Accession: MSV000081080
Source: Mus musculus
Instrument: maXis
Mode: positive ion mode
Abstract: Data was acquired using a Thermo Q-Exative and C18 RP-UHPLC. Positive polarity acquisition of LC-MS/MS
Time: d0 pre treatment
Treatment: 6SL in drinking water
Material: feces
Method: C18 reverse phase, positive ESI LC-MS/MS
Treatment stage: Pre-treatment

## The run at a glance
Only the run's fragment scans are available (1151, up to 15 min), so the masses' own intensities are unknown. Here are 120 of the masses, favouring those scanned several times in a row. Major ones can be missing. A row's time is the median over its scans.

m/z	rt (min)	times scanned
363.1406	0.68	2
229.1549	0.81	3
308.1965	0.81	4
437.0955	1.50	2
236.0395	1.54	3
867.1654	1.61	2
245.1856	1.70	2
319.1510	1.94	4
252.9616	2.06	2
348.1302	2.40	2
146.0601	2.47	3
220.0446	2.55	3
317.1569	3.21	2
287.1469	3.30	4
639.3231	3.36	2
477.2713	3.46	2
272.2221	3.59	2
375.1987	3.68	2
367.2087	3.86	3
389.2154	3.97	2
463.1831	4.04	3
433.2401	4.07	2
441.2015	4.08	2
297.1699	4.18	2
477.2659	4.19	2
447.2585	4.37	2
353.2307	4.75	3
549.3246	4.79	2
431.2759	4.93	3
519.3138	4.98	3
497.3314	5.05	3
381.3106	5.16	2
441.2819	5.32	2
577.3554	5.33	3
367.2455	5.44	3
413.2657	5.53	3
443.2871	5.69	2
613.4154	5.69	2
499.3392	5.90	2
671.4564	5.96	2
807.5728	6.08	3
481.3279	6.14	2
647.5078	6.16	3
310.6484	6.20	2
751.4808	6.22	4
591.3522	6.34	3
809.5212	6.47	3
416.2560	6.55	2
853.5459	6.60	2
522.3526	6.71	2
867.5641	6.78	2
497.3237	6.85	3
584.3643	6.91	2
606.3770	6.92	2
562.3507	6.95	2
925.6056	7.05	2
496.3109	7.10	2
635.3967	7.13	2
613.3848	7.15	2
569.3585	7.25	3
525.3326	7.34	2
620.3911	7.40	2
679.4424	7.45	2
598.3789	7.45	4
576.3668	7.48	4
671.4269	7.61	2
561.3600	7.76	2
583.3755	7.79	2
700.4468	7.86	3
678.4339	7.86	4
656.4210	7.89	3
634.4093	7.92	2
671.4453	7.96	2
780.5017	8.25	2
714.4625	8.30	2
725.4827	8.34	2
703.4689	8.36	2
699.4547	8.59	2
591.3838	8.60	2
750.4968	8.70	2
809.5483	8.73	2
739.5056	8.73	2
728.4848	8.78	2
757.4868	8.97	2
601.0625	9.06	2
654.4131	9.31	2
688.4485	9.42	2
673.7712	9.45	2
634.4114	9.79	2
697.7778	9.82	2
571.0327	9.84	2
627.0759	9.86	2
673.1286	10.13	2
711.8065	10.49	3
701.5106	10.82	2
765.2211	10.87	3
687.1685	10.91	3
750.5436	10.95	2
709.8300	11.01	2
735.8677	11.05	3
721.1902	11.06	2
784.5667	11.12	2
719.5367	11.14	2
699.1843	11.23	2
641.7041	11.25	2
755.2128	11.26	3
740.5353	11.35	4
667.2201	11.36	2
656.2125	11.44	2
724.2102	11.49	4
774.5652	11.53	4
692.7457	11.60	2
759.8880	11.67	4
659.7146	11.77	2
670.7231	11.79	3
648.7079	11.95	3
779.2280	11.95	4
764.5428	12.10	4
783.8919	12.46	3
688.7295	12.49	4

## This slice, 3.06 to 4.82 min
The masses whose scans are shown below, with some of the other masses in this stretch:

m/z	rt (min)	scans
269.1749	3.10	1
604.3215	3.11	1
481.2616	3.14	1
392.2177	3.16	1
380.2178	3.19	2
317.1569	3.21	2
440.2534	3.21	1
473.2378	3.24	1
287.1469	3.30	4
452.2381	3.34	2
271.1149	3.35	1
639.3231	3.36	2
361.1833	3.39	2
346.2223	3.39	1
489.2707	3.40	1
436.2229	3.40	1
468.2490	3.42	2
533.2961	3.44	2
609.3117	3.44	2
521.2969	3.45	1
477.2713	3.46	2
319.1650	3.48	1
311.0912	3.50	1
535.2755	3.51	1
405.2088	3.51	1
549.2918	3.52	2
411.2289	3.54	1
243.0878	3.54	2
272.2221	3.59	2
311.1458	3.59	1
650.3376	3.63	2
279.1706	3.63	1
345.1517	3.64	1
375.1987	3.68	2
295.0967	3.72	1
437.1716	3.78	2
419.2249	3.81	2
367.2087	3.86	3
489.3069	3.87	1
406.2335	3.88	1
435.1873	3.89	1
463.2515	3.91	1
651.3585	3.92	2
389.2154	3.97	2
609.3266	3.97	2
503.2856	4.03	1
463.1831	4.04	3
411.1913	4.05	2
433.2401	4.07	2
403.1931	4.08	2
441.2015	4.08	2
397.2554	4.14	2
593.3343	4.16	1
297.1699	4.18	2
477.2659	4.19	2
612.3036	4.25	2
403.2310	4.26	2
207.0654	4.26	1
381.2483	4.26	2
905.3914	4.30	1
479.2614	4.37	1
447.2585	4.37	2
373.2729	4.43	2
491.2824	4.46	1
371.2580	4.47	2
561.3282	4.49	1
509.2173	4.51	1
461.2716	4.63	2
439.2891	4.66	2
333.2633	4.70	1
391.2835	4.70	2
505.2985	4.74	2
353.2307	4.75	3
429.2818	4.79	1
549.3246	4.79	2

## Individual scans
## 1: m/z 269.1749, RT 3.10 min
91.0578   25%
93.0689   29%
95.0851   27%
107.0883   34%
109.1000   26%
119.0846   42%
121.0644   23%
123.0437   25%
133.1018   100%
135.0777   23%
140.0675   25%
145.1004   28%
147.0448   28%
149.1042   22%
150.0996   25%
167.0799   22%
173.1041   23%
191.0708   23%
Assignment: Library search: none. Formula: undetermined. Small ions: 133.1018 C10H13+, 95.0851 C7H11+.

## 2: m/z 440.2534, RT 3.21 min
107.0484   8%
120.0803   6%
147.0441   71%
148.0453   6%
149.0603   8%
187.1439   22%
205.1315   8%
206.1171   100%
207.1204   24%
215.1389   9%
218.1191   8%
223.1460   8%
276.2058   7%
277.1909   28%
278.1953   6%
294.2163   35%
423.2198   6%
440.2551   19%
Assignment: Ion C25H34N3O4+, likely [M+H]+ of C25H33N3O4; structure open. Estimated probability 0.95. Likely class: Cinnamic acids and derivatives.
Annotated peaks:
  107.0484 C7H7O+
  120.0803 C8H10N+
  147.0441 C9H7O2+
  149.0603 C9H9O2+
  187.1439 C9H19N2O2+
  206.1171 C12H16NO2+
  215.1389 C10H19N2O3+
  218.1191 C13H16NO2+
  223.1460 C17H19+
  276.2058 C16H26N3O+
  277.1909 C16H25N2O2+
  294.2163 C16H28N3O2+
  440.2551 precursor
Ranked candidates for C25H33N3O4 [M+H]+:
  NCCCCN(CCCNC(=O)CCc1ccc(O)cc1)C(=O)C=Cc1ccc(O)cc1 (in silico) 0.13
  O=C(C=Cc1ccc(O)cc1)NCCCCNCCCNC(=O)CCc1ccc(O)cc1 (in silico) 0.09
  not listed 0.78

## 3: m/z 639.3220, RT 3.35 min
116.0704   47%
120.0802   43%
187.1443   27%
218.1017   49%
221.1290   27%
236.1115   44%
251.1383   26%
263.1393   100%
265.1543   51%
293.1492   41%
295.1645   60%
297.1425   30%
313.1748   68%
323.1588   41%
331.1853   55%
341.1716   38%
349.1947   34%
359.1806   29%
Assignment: Best ion formula, uncertain: C30H47N4O11+. Estimated probability 0.64.
Annotated peaks:
  116.0704 C5H10NO2+
  120.0802 C8H10N+
  187.1443 C9H19N2O2+
  218.1017 C9H16NO5+
  221.1290 C12H17N2O2+
  236.1115 C9H18NO6+
  251.1383 C13H19N2O3+
  263.1393 C14H19N2O3+
  265.1543 C14H21N2O3+
  293.1492 C15H21N2O4+
  295.1645 C15H23N2O4+
  313.1748 C15H25N2O5+
  323.1588 C16H23N2O5+
  331.1853 C15H27N2O6+
  359.1806 C16H27N2O7+
Ranked candidates for C30H46N4O11 [M+H]+:
  CC(C)CC(NC(=O)C(NCC(=O)C(O)C(O)C(O)CO)C(C)O)C(=O)NC(Cc1ccccc1)C(=O)N1CCCC1C(=O)O (in silico) 0.14
  not listed 0.86

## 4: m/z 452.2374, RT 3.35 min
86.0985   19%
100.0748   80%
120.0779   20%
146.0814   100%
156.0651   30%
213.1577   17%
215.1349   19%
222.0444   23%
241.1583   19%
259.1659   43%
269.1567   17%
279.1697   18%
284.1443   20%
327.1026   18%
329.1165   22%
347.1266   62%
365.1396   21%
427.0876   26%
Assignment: Best ion formula, uncertain: C22H34N3O7+. This scan alone may not settle the call. Estimated probability 0.81.
Annotated peaks:
  100.0748 C5H10NO+
  146.0814 C6H12NO3+
  156.0651 C7H10NO3+
  213.1577 C11H21N2O2+
  241.1583 C17H21O+
  259.1659 C12H23N2O4+
  279.1697 C15H23N2O3+
  284.1443 C9H22N3O7+

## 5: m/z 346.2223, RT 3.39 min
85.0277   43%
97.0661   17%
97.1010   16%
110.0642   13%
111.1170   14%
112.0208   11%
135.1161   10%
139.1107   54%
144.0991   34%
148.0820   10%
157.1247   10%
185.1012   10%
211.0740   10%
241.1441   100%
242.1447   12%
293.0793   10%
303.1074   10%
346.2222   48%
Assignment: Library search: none. Tentative formulas, best first: C17H32NO6+, score 0.51. Assuming C17H32NO6+: fragment formulas: 241.1441 C13H21O4+, 139.1107 C9H15O+, 135.1161 C10H15+, 111.1170 C8H15+, 97.1010 C7H13+, 85.0277 C4H5O2+.

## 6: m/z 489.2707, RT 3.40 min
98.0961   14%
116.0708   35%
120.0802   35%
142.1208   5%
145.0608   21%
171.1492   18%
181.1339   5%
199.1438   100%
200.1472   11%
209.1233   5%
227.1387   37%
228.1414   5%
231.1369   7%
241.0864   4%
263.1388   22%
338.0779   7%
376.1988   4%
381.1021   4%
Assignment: Best ion formula, uncertain: C25H37N4O6+. Estimated probability 0.54.
Annotated peaks:
  98.0961 C6H12N+
  116.0708 C5H10NO2+
  120.0802 C8H10N+
  145.0608 C5H9N2O3+
  171.1492 C9H19N2O+
  181.1339 C10H17N2O+
  199.1438 C10H19N2O2+
  209.1233 C6H17N4O4+
  227.1387 C11H19N2O3+
  231.1369 C15H19O2+
  241.0864 C15H13O3+
  263.1388 C14H19N2O3+

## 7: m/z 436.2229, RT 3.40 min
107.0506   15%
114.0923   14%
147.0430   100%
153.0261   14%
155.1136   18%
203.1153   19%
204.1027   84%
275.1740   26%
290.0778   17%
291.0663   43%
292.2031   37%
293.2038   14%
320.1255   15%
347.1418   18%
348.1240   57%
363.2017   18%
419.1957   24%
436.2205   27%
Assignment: Best ion formula, uncertain: C25H30N3O4+. Estimated probability 0.89.
Annotated peaks:
  114.0923 C6H12NO+
  147.0430 C9H7O2+
  204.1027 C12H14NO2+
  275.1740 C16H23N2O2+
  291.0663 C18H11O4+
  320.1255 C20H18NO3+
  348.1240 C21H18NO4+ (C4H12N2 lost)
  419.1957 C25H27N2O4+ (NH3 lost)
  436.2205 precursor

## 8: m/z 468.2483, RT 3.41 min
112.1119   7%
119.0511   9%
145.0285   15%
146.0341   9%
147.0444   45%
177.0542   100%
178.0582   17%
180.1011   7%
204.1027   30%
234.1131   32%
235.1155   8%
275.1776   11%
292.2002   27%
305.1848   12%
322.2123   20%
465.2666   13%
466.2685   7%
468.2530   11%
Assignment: Tentatively COc1cc(C=CC(=O)NCCCCNCCCNC(=O)C=Cc2ccc(O)cc2)ccc1O or a related isomer (C26H33N3O5, [M+H]+). Estimated probability 0.52.
Annotated peaks:
  112.1119 C7H14N+
  145.0285 C9H5O2+
  146.0341 C7H4N3O+
  147.0444 C9H7O2+
  177.0542 C10H9O3+
  180.1011 C10H14NO2+
  204.1027 C12H14NO2+
  234.1131 C13H16NO3+
  275.1776 C21H23+
  292.2002 C16H26N3O2+
  305.1848 C17H25N2O3+
  322.2123 C17H28N3O3+
  468.2530 precursor
Ranked candidates for C26H33N3O5 [M+H]+:
  COc1cc(C=CC(=O)NCCCCNCCCNC(=O)C=Cc2ccc(O)cc2)ccc1O 0.06
  COc1cc(C=CC(=O)NCCCNCCCCNC(=O)C=Cc2ccc(O)cc2)ccc1O 0.05
  COc1cc(C=CC(=O)N(CCCCN)CCCNC(=O)C=Cc2ccc(O)cc2)ccc1O 0.04
  COc1cc(C=CC(=O)N(CCCN)CCCCNC(=O)C=Cc2ccc(O)cc2)ccc1O 0.04
  COc1cc(C=CC(=O)NCCCN(CCCCN)C(=O)C=Cc2ccc(O)cc2)ccc1O 0.03
  not listed 0.78

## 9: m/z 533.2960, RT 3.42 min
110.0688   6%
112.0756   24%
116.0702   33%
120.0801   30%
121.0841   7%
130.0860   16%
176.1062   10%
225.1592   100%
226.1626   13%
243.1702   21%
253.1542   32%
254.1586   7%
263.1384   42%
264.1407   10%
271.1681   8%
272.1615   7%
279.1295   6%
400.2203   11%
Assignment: Ion C27H41N4O7+, likely [M+H]+ of C27H40N4O7; structure open. Estimated probability 0.91.
Annotated peaks:
  112.0756 C6H10NO+
  116.0702 C5H10NO2+
  120.0801 C8H10N+
  130.0860 C6H12NO2+
  176.1062 C11H14NO+
  225.1592 C12H21N2O2+
  243.1702 C12H23N2O3+
  253.1542 C13H21N2O3+
  263.1384 C14H19N2O3+
  271.1681 C18H23O2+
  279.1295 C9H19N4O6+

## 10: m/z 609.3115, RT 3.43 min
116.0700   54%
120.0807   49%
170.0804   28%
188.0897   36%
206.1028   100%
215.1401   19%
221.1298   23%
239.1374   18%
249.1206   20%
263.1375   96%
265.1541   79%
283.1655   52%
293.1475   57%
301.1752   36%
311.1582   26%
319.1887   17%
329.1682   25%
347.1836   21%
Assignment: Ion C29H45N4O10+, likely [M+H]+ of C29H44N4O10; structure open. Estimated probability 0.89.
Annotated peaks:
  116.0700 C5H10NO2+
  120.0807 C8H10N+
  170.0804 C8H12NO3+
  206.1028 C8H16NO5+
  215.1401 C10H19N2O3+
  221.1298 C12H17N2O2+
  239.1374 C12H19N2O3+
  263.1375 C14H19N2O3+
  265.1541 C14H21N2O3+
  283.1655 C14H23N2O4+
  301.1752 C14H25N2O5+

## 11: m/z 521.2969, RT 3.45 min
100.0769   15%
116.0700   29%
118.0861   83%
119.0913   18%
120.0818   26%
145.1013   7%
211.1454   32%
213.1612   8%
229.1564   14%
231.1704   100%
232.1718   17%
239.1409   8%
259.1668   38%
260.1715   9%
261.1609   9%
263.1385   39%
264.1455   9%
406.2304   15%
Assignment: Best ion formula, uncertain: C26H41N4O7+. Estimated probability 0.51.
Annotated peaks:
  100.0769 C5H10NO+
  116.0700 C5H10NO2+
  118.0861 C5H12NO2+
  120.0818 C8H10N+
  145.1013 C11H13+
  211.1454 C11H19N2O2+
  213.1612 C11H21N2O2+
  231.1704 C11H23N2O3+
  261.1609 C15H21N2O2+
  263.1385 C14H19N2O3+
  264.1455 C11H22NO6+
  406.2304 C21H32N3O5+

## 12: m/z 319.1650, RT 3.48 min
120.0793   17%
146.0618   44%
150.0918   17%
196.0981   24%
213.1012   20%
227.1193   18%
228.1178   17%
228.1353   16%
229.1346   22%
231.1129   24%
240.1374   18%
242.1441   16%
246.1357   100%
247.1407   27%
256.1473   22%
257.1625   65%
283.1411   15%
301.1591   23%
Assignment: Best ion formula, uncertain: C17H23N2O4+. Estimated probability 0.52.
Annotated peaks:
  120.0793 C8H10N+
  150.0918 C9H12NO+
  196.0981 C10H14NO3+
  213.1012 C13H13N2O+
  227.1193 C14H15N2O+ (C3H8O3 lost)
  229.1346 C14H17N2O+ (C3H6O3 lost)
  231.1129 C13H15N2O2+ (C4H8O2 lost)
  240.1374 C16H18NO+ (CH5NO3 lost)

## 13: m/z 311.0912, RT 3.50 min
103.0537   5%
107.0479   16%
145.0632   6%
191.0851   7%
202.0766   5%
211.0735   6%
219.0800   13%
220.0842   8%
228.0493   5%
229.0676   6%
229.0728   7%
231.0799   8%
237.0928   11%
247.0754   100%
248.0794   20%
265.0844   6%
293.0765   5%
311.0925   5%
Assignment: Ion C18H15O5+, likely [M+H]+ of C18H14O5; structure open. Estimated probability 0.84.
Annotated peaks:
  103.0537 C8H7+
  107.0479 C7H7O+
  191.0851 C15H11+
  211.0735 C14H11O2+
  219.0800 C16H11O+ (C2H4O4 lost)
  231.0799 C17H11O+ (CH4O4 lost)
  247.0754 C17H11O2+ (CH2O2 + H2O lost)
  265.0844 C17H13O3+ (CH2O2 lost)
  311.0925 precursor

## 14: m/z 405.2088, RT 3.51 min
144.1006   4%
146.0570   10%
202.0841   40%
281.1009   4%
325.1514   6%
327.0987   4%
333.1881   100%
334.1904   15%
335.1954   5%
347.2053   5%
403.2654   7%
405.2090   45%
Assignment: Ion C17H34NaO9+, likely [M+Na]+ of C17H34O9; structure open. This scan alone may not settle the call. Estimated probability 0.78.
Annotated peaks:
  325.1514 C13H25O9+ (C4H9Na lost)
  405.2090 precursor
Ranked candidates for C17H34O9 [M+Na]+:
  CCOCCOCCOCCOCCOCCOCCOCCC(=O)O 0.19
  not listed 0.81

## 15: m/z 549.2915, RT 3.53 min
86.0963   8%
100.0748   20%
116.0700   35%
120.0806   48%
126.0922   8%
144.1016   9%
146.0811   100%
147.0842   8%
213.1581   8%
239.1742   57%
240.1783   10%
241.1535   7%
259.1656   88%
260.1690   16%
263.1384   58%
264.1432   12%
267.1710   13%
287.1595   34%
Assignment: Best ion formula, uncertain: C27H41N4O8+. Estimated probability 0.63.
Annotated peaks:
  86.0963 C5H12N+
  100.0748 C5H10NO+
  116.0700 C5H10NO2+
  120.0806 C8H10N+
  126.0922 C7H12NO+
  144.1016 C7H14NO2+
  146.0811 C6H12NO3+
  213.1581 C11H21N2O2+
  239.1742 C13H23N2O2+
  241.1535 C12H21N2O3+
  259.1656 C12H23N2O4+
  263.1384 C14H19N2O3+
  267.1710 C14H23N2O3+
  287.1595 C13H23N2O5+

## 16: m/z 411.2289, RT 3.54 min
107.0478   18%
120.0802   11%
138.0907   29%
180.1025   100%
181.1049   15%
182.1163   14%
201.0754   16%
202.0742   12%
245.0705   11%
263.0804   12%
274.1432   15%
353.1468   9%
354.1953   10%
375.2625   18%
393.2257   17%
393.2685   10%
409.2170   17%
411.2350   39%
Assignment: Ion C24H31N2O4+, likely [M+H]+ of C24H30N2O4; structure open. This scan alone may not settle the call. Estimated probability 0.76.
Annotated peaks:
  107.0478 C7H7O+
  120.0802 C8H10N+
  138.0907 C8H12NO+
  180.1025 C10H14NO2+
  182.1163 C10H16NO2+
  274.1432 C16H20NO3+
  353.1468 C20H21N2O4+ (C4H10 lost)

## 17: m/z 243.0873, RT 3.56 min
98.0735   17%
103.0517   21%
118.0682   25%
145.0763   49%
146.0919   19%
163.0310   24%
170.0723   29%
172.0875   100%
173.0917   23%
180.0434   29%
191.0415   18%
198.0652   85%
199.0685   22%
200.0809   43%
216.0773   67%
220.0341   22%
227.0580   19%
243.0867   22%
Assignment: Tentatively lumichrome, Cc1cc2nc3[nH]c(=O)[nH]c(=O)c3nc2cc1C (C12H10N4O2, [M+H]+).

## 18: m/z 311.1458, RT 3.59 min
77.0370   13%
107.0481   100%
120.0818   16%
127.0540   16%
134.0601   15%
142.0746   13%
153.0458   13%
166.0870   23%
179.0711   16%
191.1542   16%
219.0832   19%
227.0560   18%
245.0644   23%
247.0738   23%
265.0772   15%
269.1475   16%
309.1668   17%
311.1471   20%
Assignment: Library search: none. Formula: undetermined. Small ions: 127.0540 C10H7+, 120.0818 C8H10N+.

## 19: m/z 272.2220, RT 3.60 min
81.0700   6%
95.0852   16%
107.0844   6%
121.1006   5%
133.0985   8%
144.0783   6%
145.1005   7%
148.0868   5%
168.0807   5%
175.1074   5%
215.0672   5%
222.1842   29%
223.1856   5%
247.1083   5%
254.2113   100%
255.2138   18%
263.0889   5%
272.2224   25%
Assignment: Ion C15H30NO3+, likely [M+H]+ of C15H29NO3; structure open. Estimated probability 0.76.
Annotated peaks:
  81.0700 C6H9+
  95.0852 C7H11+
  107.0844 C8H11+
  121.1006 C9H13+
  145.1005 C11H13+
  222.1842 C14H24NO+
  254.2113 C15H28NO2+ (H2O lost)
  272.2224 precursor

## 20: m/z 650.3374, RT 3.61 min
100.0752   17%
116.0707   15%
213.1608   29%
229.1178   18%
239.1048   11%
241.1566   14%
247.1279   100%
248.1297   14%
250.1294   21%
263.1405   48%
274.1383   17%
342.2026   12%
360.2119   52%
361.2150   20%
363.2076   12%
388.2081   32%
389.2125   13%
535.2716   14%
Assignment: Ion C31H48N5O10+, likely [M+H]+ of C31H47N5O10; structure open. Estimated probability 0.79.
Annotated peaks:
  100.0752 C5H10NO+
  116.0707 C5H10NO2+
  213.1608 C11H21N2O2+
  229.1178 C10H17N2O4+
  247.1279 C10H19N2O5+
  274.1383 C11H20N3O5+
  342.2026 C16H28N3O5+
  360.2119 C16H30N3O6+
  535.2716 C26H39N4O8+

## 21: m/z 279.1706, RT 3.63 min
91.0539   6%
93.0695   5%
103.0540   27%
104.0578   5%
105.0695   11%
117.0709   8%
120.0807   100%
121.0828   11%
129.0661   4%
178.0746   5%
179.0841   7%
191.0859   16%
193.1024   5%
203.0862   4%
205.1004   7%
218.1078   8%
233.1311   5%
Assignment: Tentatively Phenylalanylisoleucine, CCC(C)C(NC(=O)C(N)Cc1ccccc1)C(=O)O or a related isomer (C15H22N2O3, [M+H]+). Estimated probability 0.68.
Annotated peaks:
  91.0539 C7H7+
  93.0695 C7H9+
  103.0540 C8H7+
  105.0695 C8H9+
  117.0709 C9H9+
  120.0807 C8H10N+
  129.0661 C5H9N2O2+
  179.0841 C14H11+

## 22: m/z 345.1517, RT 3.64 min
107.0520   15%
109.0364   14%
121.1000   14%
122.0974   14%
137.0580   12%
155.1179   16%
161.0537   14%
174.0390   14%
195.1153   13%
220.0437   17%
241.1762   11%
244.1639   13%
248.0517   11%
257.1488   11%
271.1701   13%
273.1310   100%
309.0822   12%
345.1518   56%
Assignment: Best ion formula, uncertain: C14H26NaO8+. This spectrum alone may not be enough to confirm it.

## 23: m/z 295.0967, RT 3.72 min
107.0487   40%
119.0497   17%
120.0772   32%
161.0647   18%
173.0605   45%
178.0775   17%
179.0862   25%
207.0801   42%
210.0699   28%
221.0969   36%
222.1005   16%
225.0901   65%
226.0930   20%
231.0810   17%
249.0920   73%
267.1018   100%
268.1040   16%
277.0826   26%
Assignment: Composition C18H15O4+; not identified further. Estimated probability 1.00.
Annotated peaks:
  107.0487 C7H7O+
  119.0497 C8H7O+
  173.0605 C11H9O2+
  179.0862 C14H11+
  207.0801 C15H11O+ (C3H4O3 lost)
  221.0969 C16H13O+ (C2H2O3 lost)
  225.0901 C15H13O2+ (C3H2O2 lost)
  231.0810 C17H11O+ (CH2O2 + H2O lost)
  249.0920 C17H13O2+ (CH2O2 lost)
  267.1018 C17H15O3+ (CO lost)

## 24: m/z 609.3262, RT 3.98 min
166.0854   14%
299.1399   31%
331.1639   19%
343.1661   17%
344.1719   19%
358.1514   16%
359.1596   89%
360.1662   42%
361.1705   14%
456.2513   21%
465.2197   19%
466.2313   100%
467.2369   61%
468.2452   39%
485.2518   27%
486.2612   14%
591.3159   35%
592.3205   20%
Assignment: Ion C33H45N4O7+, likely [M+H]+ of C33H44N4O7; structure open. Estimated probability 0.95.
Annotated peaks:
  166.0854 C9H12NO2+
  299.1399 C17H19N2O3+
  331.1639 C18H23N2O4+
  344.1719 C16H26NO7+
  359.1596 C19H23N2O5+
  465.2197 C30H29N2O3+
  466.2313 C26H32N3O5+
  468.2452 C26H34N3O5+
  485.2518 C28H37O7+
  591.3159 C33H43N4O6+ (H2O lost)

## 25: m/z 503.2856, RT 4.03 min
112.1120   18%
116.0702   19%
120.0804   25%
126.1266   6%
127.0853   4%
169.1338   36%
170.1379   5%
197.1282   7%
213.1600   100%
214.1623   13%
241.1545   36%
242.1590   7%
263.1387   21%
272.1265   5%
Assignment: Ion C26H39N4O6+, likely [M+H]+ of C26H38N4O6; structure open. Estimated probability 0.93.
Annotated peaks:
  112.1120 C7H14N+
  116.0702 C5H10NO2+
  120.0804 C8H10N+
  126.1266 C8H16N+
  127.0853 C6H11N2O+
  169.1338 C9H17N2O+
  197.1282 C10H17N2O2+
  213.1600 C11H21N2O2+
  241.1545 C12H21N2O3+
  263.1387 C14H19N2O3+

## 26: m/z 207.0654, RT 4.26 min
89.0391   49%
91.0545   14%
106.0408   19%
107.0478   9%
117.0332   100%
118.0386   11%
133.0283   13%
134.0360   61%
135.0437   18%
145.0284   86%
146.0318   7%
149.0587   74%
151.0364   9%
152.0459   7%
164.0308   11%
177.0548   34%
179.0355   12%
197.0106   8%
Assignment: Composition C11H11O4+; not identified further. Estimated probability 0.99.
Annotated peaks:
  89.0391 C7H5+
  91.0545 C7H7+
  107.0478 C7H7O+
  117.0332 C8H5O+ (C3H6O3 lost)
  133.0283 C8H5O2+ (C3H6O2 lost)
  135.0437 C8H7O2+ (C3H4O2 lost)
  145.0284 C9H5O2+ (C2H6O2 lost)
  149.0587 C9H9O2+ (C2H2O2 lost)
  177.0548 C10H9O3+ (CH2O lost)

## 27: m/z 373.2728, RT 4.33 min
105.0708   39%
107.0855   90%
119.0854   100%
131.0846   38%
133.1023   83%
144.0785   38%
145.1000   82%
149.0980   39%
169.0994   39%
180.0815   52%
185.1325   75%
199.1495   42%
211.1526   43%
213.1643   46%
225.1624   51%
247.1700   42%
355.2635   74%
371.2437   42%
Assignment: Composition C24H37O3+; not identified further. Estimated probability 1.00.
Annotated peaks:
  105.0708 C8H9+
  107.0855 C8H11+
  119.0854 C9H11+
  131.0846 C10H11+
  133.1023 C10H13+
  145.1000 C11H13+
  185.1325 C14H17+
  199.1495 C15H19+
  213.1643 C16H21+
  225.1624 C17H21+
  247.1700 C16H23O2+
  355.2635 C24H35O2+ (H2O lost)

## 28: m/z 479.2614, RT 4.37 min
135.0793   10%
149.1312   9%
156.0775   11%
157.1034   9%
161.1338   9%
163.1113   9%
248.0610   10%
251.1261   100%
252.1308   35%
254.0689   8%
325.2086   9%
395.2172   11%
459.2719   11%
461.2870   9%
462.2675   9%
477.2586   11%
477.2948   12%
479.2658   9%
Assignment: Best ion formula, uncertain: C24H40NaO8+. Estimated probability 0.52.
Annotated peaks:
  135.0793 C9H11O+
  149.1312 C11H17+
  163.1113 C11H15O+
  479.2658 precursor

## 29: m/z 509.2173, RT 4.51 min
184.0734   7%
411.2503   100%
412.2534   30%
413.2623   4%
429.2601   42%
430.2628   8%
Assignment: Ion C24H38NaO8S+, likely [M+Na]+ of C24H38O8S; structure open. Estimated probability 0.99.
Annotated peaks:
  411.2503 C24H36NaO4+ (H2O4S lost)
  413.2623 C24H38NaO4+ (O4S lost)
  429.2601 C24H38NaO5+ (SO3 lost)
Ranked candidates for C24H38O8S [M+Na]+:
  CC(CCC(=O)O)C1CCC2C3C(O)CC4CC(OS(=O)(=O)O)CCC4(C)C3CC(=O)C12C (in silico) 0.13
  CC(CCC(=O)O)C1CCC2C3C(OS(=O)(=O)O)CC4CC(=O)CCC4(C)C3CC(O)C12C 0.13
  CC(CCC(=O)O)C1CCC2C3C(=O)CC4CC(O)CCC4(C)C3CC(OS(=O)(=O)O)C12C (in silico) 0.03
  not listed 0.71

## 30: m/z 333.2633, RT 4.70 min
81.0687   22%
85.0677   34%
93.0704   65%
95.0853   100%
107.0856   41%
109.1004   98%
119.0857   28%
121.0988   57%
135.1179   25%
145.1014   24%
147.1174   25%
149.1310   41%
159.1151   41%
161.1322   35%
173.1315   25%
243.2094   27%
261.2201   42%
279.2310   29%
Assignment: Ion C18H37O5+, likely [M+H]+ of C18H36O5; structure open. Estimated probability 0.94. Likely class: Fatty Acyls.
Annotated peaks:
  81.0687 C6H9+
  93.0704 C7H9+
  95.0853 C7H11+
  107.0856 C8H11+
  109.1004 C8H13+
  119.0857 C9H11+
  135.1179 C10H15+
  145.1014 C11H13+
  147.1174 C11H15+
  149.1310 C11H17+
  161.1322 C12H17+
  173.1315 C13H17+
  243.2094 C18H27+
  261.2201 C18H29O+
  279.2310 C18H31O2+ (3 H2O lost)

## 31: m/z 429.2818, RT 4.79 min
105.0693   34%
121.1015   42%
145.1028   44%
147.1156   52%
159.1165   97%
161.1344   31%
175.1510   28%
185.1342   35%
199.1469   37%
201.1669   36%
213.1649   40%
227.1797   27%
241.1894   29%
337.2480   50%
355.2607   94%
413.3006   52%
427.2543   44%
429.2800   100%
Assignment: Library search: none. Formula: undetermined. Small ions: 159.1165 C12H15+, 121.1015 C9H13+.

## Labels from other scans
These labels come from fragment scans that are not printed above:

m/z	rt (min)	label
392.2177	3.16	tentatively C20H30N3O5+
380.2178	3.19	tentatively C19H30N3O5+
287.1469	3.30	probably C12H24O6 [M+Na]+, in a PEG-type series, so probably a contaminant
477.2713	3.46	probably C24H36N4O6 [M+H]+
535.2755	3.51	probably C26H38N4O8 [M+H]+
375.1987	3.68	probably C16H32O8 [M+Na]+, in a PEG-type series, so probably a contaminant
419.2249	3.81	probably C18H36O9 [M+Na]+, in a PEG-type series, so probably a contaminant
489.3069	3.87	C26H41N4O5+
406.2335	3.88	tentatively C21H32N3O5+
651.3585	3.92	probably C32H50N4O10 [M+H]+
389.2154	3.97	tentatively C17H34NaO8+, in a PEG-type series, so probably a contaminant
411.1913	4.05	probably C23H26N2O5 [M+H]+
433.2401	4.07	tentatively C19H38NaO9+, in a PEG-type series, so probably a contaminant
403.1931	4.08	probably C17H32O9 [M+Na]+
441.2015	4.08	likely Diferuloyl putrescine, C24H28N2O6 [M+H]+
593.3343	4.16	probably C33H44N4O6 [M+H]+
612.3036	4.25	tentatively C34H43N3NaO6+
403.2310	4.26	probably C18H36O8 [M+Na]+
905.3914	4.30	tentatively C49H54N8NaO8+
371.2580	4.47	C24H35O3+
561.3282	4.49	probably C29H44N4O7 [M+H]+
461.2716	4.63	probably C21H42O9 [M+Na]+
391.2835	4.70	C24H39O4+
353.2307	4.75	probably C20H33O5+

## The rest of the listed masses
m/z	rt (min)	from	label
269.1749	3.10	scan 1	unknown
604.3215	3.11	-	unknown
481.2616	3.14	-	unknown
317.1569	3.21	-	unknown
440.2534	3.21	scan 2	probably C25H33N3O4 [M+H]+
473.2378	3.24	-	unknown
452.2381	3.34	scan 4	tentatively C22H34N3O7+
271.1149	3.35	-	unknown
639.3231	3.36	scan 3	tentatively C30H47N4O11+
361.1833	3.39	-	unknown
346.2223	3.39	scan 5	unknown
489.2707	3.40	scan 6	tentatively C25H37N4O6+
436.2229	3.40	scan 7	tentatively C25H30N3O4+
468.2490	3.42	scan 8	tentatively COc1cc(C=CC(=O)NCCCCNCCCNC(=O)C=Cc2ccc(O)cc2)ccc1O or an isomer, C26H33N3O5 [M+H]+
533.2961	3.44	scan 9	probably C27H40N4O7 [M+H]+
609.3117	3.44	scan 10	probably C29H44N4O10 [M+H]+
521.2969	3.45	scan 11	tentatively C26H41N4O7+
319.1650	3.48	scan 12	tentatively C17H23N2O4+
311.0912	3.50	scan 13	probably C18H14O5 [M+H]+
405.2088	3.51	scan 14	probably C17H34O9 [M+Na]+
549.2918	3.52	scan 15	tentatively C27H41N4O8+
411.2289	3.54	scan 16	probably C24H30N2O4 [M+H]+
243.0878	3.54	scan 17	tentatively lumichrome, C12H10N4O2 [M+H]+
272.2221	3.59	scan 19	probably C15H29NO3 [M+H]+
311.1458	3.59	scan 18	unknown
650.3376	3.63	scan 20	probably C31H47N5O10 [M+H]+
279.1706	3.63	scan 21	tentatively Phenylalanylisoleucine or an isomer, C15H22N2O3 [M+H]+
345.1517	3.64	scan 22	tentatively C14H26NaO8+
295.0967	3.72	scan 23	C18H15O4+
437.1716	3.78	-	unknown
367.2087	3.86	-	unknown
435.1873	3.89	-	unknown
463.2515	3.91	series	probably a PEG-type polymer or detergent, one of a series 44.026 Da apart in neutral mass
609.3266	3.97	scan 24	probably C33H44N4O7 [M+H]+
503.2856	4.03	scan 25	probably C26H38N4O6 [M+H]+
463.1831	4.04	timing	probably [M+Na]+ of the molecule that gives 441.2015 (likely Diferuloyl putrescine)
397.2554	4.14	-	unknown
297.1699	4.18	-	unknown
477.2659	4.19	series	probably a PEG-type polymer or detergent, one of a series 44.026 Da apart in neutral mass
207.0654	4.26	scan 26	C11H11O4+
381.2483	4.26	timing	probably [M+H]+ of the molecule that gives 403.2310 (C18H36O8)
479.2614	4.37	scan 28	tentatively C24H40NaO8+
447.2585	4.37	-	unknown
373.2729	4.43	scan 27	C24H37O3+
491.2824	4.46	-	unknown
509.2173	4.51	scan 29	probably C24H38O8S [M+Na]+
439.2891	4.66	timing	probably [M+H]+ of the molecule that gives 461.2716 (C21H42O9)
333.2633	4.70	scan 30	probably C18H36O5 [M+H]+
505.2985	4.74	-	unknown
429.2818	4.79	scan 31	unknown
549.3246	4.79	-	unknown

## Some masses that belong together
- At 4.08 min, 2 masses probably come from one molecule, likely Diferuloyl putrescine (C24H28N2O6): 441.2015 [M+H]+ and 463.1831 [M+Na]+.
- At 4.26 min, 2 masses probably come from one molecule, C18H36O8: 403.2310 [M+Na]+ and 381.2483 [M+H]+.
- At 4.63 min, 2 masses probably come from one molecule, C21H42O9: 461.2716 [M+Na]+ and 439.2891 [M+H]+.